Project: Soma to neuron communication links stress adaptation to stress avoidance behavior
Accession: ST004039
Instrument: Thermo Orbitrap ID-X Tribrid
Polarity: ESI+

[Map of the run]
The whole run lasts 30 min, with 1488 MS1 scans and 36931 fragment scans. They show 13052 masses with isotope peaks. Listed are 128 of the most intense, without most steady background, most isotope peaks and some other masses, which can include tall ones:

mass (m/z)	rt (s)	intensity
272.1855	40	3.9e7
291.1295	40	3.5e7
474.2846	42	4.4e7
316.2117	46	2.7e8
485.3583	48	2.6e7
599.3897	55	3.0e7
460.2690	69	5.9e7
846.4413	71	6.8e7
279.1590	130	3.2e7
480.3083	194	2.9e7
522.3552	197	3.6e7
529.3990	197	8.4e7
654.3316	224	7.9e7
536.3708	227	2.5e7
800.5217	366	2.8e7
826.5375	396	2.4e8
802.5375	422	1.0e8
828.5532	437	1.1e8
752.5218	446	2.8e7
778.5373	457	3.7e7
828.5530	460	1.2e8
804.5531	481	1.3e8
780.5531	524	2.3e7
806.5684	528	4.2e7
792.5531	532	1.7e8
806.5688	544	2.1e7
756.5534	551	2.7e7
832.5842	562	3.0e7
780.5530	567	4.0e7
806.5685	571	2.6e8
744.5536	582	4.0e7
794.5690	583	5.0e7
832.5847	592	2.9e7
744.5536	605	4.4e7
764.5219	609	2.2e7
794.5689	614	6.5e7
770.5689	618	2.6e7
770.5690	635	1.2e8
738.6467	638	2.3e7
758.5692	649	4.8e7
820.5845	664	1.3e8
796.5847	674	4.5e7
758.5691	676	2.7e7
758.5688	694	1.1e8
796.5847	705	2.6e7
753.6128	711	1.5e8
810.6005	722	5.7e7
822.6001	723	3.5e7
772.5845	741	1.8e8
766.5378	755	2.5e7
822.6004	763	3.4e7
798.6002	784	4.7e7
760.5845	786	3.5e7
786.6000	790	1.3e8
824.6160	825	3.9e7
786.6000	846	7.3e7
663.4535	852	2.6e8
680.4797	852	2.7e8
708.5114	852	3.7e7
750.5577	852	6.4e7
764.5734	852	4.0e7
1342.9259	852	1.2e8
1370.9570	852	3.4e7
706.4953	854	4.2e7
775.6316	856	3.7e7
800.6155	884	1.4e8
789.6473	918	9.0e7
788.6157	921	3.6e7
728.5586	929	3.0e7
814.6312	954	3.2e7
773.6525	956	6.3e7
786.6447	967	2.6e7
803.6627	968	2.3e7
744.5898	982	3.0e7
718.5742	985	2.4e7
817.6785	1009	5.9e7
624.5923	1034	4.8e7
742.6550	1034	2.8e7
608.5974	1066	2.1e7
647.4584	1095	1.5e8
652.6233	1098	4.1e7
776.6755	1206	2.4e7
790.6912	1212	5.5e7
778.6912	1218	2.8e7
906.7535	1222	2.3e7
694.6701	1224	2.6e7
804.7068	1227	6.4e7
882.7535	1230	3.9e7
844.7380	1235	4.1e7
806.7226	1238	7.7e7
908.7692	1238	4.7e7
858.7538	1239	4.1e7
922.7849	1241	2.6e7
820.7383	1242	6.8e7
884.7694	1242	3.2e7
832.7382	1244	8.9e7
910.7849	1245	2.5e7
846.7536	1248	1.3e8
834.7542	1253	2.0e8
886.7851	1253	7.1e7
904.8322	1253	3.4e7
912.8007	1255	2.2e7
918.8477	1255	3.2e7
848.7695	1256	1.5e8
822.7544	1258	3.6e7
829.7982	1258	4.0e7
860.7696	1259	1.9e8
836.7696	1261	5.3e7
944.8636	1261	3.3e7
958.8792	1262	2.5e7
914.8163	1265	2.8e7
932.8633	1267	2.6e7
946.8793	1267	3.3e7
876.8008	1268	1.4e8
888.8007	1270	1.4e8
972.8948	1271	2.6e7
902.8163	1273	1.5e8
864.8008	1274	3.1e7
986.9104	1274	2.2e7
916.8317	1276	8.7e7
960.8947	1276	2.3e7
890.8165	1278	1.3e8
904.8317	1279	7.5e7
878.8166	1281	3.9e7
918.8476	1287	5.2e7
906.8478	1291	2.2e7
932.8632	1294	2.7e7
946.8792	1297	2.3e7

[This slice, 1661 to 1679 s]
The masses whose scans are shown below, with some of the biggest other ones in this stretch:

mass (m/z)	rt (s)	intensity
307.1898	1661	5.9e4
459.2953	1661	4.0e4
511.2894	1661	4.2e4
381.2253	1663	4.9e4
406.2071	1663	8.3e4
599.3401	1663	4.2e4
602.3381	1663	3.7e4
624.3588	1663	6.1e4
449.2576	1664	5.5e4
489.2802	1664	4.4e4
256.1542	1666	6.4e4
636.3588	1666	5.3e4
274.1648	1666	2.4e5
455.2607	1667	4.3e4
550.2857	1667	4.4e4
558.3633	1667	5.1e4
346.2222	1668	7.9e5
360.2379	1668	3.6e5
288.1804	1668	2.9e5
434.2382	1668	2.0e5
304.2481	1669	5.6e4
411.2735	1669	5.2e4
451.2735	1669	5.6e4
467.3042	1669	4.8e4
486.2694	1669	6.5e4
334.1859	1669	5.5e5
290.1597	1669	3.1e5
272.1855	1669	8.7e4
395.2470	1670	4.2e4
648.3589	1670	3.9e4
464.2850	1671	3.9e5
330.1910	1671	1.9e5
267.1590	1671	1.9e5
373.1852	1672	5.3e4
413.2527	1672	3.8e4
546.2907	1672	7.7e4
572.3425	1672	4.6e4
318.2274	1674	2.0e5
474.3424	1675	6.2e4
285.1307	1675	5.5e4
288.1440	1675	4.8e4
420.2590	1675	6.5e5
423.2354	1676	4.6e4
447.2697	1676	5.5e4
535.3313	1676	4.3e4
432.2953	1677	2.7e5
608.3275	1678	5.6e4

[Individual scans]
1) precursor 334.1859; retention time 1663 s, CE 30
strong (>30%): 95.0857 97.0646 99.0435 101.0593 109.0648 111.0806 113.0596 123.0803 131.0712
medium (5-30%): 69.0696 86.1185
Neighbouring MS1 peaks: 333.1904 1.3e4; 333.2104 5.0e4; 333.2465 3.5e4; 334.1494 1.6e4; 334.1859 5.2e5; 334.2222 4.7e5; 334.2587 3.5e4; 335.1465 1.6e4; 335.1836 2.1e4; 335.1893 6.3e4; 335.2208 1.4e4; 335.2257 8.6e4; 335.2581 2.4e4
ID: C15H28NO7+; most likely C15H24O7 as [M+NH4]+. No structure assigned. The spectrum may be mixed.
Peaks:
69.0696: C5H9+
95.0857: C7H11+
97.0646: C6H9O+
99.0435: C5H7O2+
101.0593: C5H9O2+
109.0648: C7H9O+
111.0806: C7H11O+
113.0596: C6H9O2+
123.0803: C8H11O+

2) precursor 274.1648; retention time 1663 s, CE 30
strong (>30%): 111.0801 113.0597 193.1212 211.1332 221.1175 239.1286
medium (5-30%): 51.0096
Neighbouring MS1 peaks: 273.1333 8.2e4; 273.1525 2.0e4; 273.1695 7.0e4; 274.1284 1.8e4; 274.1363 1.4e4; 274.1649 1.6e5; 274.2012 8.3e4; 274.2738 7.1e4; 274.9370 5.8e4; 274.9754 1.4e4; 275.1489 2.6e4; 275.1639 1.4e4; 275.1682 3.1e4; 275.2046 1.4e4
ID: Composition C13H24NO5+; not identified further. The spectrum may be mixed.
Peaks:
111.0801: C7H11O+
113.0597: C6H9O2+
193.1212: C12H17O2+
211.1332: C12H19O3+ loss of CH5NO2
221.1175: C13H17O3+ loss of 2 H2O + NH3

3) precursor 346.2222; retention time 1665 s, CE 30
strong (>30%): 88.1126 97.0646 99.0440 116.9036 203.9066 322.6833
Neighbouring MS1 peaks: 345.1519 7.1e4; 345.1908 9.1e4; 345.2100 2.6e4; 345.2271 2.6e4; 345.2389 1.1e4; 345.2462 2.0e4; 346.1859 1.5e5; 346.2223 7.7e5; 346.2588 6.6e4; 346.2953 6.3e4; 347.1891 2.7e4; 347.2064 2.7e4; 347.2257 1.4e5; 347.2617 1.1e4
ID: Ion formula probably C17H32NO6+.
Peaks:
88.1126: C5H14N+
97.0646: C6H9O+
99.0440: C5H7O2+

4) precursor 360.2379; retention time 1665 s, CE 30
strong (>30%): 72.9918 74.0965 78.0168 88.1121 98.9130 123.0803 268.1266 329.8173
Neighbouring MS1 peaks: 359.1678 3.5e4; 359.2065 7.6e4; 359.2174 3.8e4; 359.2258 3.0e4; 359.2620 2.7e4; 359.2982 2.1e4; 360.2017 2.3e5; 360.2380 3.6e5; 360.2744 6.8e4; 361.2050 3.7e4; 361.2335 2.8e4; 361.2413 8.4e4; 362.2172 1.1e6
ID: Ion formula probably C18H34NO6+. A better scan would help confirm this.
Peaks:
72.9918: C2HO3+
74.0965: C4H12N+
88.1121: C5H14N+
123.0803: C8H11O+

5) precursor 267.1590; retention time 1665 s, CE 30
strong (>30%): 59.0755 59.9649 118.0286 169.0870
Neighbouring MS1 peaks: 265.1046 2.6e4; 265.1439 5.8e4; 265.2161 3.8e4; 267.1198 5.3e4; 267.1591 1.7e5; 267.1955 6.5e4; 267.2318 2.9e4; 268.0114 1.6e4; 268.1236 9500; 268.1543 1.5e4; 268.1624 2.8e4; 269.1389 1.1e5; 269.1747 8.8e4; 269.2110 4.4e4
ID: Composition C15H23O4+; not identified further. A better scan would help confirm this. Some main peaks are unassigned, so the spectrum may be mixed.

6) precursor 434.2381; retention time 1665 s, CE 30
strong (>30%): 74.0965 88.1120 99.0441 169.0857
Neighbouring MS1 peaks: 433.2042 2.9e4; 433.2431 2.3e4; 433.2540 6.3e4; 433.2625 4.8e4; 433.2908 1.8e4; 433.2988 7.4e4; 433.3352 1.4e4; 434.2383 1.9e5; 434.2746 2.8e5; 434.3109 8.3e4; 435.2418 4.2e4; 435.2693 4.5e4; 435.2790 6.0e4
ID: Ion formula probably C20H36NO9+. A better scan would help confirm this. The spectrum may be mixed.
Peaks:
74.0965: C4H12N+
88.1120: C5H14N+
99.0441: C5H7O2+
169.0857: C9H13O3+

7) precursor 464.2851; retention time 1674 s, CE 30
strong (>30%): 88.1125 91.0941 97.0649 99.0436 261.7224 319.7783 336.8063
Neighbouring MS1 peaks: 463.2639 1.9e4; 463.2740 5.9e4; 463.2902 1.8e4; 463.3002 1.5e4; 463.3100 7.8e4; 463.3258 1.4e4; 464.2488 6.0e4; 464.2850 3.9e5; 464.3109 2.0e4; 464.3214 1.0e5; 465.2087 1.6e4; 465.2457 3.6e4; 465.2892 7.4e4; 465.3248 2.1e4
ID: Ion formula probably C22H42NO9+. A better scan would help confirm this.
Peaks:
97.0649: C6H9O+
99.0436: C5H7O2+

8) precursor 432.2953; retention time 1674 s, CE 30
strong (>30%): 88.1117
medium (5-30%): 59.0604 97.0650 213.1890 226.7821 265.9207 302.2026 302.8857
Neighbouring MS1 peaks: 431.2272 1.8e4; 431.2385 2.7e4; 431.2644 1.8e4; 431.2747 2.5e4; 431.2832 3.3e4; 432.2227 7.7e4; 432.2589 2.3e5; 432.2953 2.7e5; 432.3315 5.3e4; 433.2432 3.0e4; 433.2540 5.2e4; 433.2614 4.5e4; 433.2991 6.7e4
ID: Ion formula probably C22H42NO7+. A better scan would help confirm this. The spectrum may be mixed.
Peaks:
88.1117: C5H14N+
97.0650: C6H9O+

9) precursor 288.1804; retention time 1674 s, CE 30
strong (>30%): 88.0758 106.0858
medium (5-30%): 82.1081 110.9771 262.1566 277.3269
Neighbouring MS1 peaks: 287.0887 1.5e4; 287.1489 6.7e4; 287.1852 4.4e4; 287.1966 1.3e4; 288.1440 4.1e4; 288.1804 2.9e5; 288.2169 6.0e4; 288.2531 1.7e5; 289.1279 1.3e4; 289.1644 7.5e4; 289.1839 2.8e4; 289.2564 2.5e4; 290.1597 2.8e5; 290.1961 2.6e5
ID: Ion formula probably C14H26NO5+.
Peaks:
88.0758: C4H10NO+
106.0858: C4H12NO2+

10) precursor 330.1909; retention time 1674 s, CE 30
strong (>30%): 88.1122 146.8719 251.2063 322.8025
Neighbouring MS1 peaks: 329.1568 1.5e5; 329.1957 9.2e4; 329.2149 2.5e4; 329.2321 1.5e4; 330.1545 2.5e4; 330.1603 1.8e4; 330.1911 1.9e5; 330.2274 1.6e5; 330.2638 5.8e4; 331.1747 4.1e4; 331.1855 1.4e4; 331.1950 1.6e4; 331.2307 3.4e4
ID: Composition C16H28NO6+; not identified further. A better scan would help confirm this. Some main peaks are unassigned, so the spectrum may be mixed. The spectrum may be mixed.

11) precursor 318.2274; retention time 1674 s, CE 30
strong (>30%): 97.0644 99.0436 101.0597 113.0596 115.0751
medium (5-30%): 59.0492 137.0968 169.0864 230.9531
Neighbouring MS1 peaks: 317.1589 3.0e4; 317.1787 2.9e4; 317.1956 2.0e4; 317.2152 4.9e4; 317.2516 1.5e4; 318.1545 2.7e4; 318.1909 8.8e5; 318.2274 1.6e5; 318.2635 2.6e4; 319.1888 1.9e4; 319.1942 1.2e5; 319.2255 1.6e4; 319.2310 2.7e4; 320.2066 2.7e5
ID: Ion formula probably C16H32NO5+. The spectrum may be mixed.
Peaks:
59.0492: C3H7O+
97.0644: C6H9O+
99.0436: C5H7O2+
101.0597: C5H9O2+
113.0596: C6H9O2+
115.0751: C6H11O2+
137.0968: C9H13O+
169.0864: C9H13O3+

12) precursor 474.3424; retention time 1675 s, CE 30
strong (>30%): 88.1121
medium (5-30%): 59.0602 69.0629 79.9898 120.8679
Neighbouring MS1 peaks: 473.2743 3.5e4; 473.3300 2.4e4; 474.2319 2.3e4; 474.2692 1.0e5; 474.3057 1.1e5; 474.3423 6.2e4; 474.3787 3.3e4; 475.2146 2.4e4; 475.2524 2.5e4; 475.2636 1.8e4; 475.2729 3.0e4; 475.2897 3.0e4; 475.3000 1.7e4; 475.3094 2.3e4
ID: Low-mass fragments fit 88.1121 C5H14N+, 59.0602 C2H7N2+. Formula: undetermined. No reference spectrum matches. The spectrum may be mixed.

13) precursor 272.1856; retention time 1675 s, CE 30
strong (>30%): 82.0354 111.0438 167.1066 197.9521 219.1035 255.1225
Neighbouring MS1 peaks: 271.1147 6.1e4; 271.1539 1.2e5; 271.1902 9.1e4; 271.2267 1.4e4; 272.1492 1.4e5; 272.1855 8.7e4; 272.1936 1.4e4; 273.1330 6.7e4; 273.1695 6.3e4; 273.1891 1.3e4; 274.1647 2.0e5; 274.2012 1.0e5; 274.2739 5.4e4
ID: Ion formula probably C14H26NO4+. A better scan would help confirm this. The spectrum may be mixed.
Peaks:
111.0438: C6H7O2+
167.1066: C10H15O2+

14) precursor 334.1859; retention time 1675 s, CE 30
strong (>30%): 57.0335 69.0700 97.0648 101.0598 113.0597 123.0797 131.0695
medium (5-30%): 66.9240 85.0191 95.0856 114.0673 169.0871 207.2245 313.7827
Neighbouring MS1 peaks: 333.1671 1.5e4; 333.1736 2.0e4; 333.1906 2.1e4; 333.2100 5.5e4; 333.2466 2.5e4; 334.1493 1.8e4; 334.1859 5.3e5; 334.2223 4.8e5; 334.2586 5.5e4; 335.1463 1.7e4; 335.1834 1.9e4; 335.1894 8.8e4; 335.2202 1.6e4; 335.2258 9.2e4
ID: C15H28NO7+; most likely C15H24O7 as [M+NH4]+. No structure assigned. A better scan would help confirm this. The spectrum may be mixed.
Peaks:
57.0335: C3H5O+
69.0700: C5H9+
95.0856: C7H11+
97.0648: C6H9O+
101.0598: C5H9O2+
113.0597: C6H9O2+
123.0797: C8H11O+
131.0695: C6H11O3+

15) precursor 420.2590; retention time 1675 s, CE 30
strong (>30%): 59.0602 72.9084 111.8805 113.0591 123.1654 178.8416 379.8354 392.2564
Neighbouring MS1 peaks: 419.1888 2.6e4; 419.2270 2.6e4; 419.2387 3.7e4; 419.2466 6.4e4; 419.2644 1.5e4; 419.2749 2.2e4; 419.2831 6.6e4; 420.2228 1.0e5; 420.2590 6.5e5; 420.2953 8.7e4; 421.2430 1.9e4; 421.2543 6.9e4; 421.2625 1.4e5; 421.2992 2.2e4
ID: Ion formula probably C20H38NO8+. A better scan would help confirm this. Some main peaks are unassigned, so the spectrum may be mixed.

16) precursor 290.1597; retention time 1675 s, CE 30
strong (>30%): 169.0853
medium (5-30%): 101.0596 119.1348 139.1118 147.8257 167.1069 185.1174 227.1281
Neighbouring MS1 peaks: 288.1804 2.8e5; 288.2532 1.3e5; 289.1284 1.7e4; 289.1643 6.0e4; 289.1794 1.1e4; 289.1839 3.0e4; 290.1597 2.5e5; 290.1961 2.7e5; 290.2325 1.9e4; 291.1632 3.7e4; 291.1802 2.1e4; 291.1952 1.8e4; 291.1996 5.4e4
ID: C13H24NO6+; most likely C13H20O6 as [M+NH4]+. No structure assigned. The spectrum may be mixed.
Peaks:
101.0596: C5H9O2+
139.1118: C9H15O+
167.1069: C10H15O2+
169.0853: C9H13O3+
185.1174: C10H17O3+
227.1281: C12H19O4+ loss of CH5NO2

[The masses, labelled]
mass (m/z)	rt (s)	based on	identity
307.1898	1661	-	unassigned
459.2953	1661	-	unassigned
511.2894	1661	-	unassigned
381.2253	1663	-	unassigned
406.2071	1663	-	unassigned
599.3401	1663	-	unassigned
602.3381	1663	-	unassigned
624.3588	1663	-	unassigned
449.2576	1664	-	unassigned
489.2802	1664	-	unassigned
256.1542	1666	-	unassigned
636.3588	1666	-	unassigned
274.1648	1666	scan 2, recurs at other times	C13H24NO5+ (the spectrum may be mixed) (perhaps background, or a peak's tail)
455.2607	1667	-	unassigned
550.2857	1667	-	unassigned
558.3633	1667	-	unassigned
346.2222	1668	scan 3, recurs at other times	tentatively C17H32NO6+ (perhaps background, or a peak's tail)
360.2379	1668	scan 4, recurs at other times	tentatively C18H34NO6+ (perhaps background, or a peak's tail)
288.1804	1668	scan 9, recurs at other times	tentatively C14H26NO5+ (perhaps background, or a peak's tail)
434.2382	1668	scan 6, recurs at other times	tentatively C20H36NO9+ (the spectrum may be mixed) (perhaps background, or a peak's tail)
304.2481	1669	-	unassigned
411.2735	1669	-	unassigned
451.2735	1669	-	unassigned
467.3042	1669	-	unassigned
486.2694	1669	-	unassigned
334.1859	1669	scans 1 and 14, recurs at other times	probably C15H24O7 [M+NH4]+ (the spectrum may be mixed) (perhaps background, or a peak's tail)
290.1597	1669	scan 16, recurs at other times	probably C13H20O6 [M+NH4]+ (the spectrum may be mixed) (perhaps background, or a peak's tail)
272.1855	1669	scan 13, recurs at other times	tentatively C14H26NO4+ (the spectrum may be mixed) (perhaps background, or a peak's tail)
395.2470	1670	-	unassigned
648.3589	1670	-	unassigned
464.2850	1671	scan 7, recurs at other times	tentatively C22H42NO9+ (perhaps background, or a peak's tail)
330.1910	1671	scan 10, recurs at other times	probably C16H28NO6+ (the spectrum may be mixed) (perhaps background, or a peak's tail)
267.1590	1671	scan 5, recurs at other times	probably C15H23O4+ (the spectrum may be mixed) (perhaps background, or a peak's tail)
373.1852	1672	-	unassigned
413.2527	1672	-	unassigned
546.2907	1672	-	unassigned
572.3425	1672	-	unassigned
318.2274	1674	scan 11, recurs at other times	tentatively C16H32NO5+ (the spectrum may be mixed) (perhaps background, or a peak's tail)
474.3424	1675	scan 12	unassigned
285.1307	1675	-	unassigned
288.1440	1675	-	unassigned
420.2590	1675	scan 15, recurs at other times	tentatively C20H38NO8+ (the spectrum may be mixed) (perhaps background, or a peak's tail)
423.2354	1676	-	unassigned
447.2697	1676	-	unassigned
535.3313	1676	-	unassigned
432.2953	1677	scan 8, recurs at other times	tentatively C22H42NO7+ (the spectrum may be mixed) (perhaps background, or a peak's tail)
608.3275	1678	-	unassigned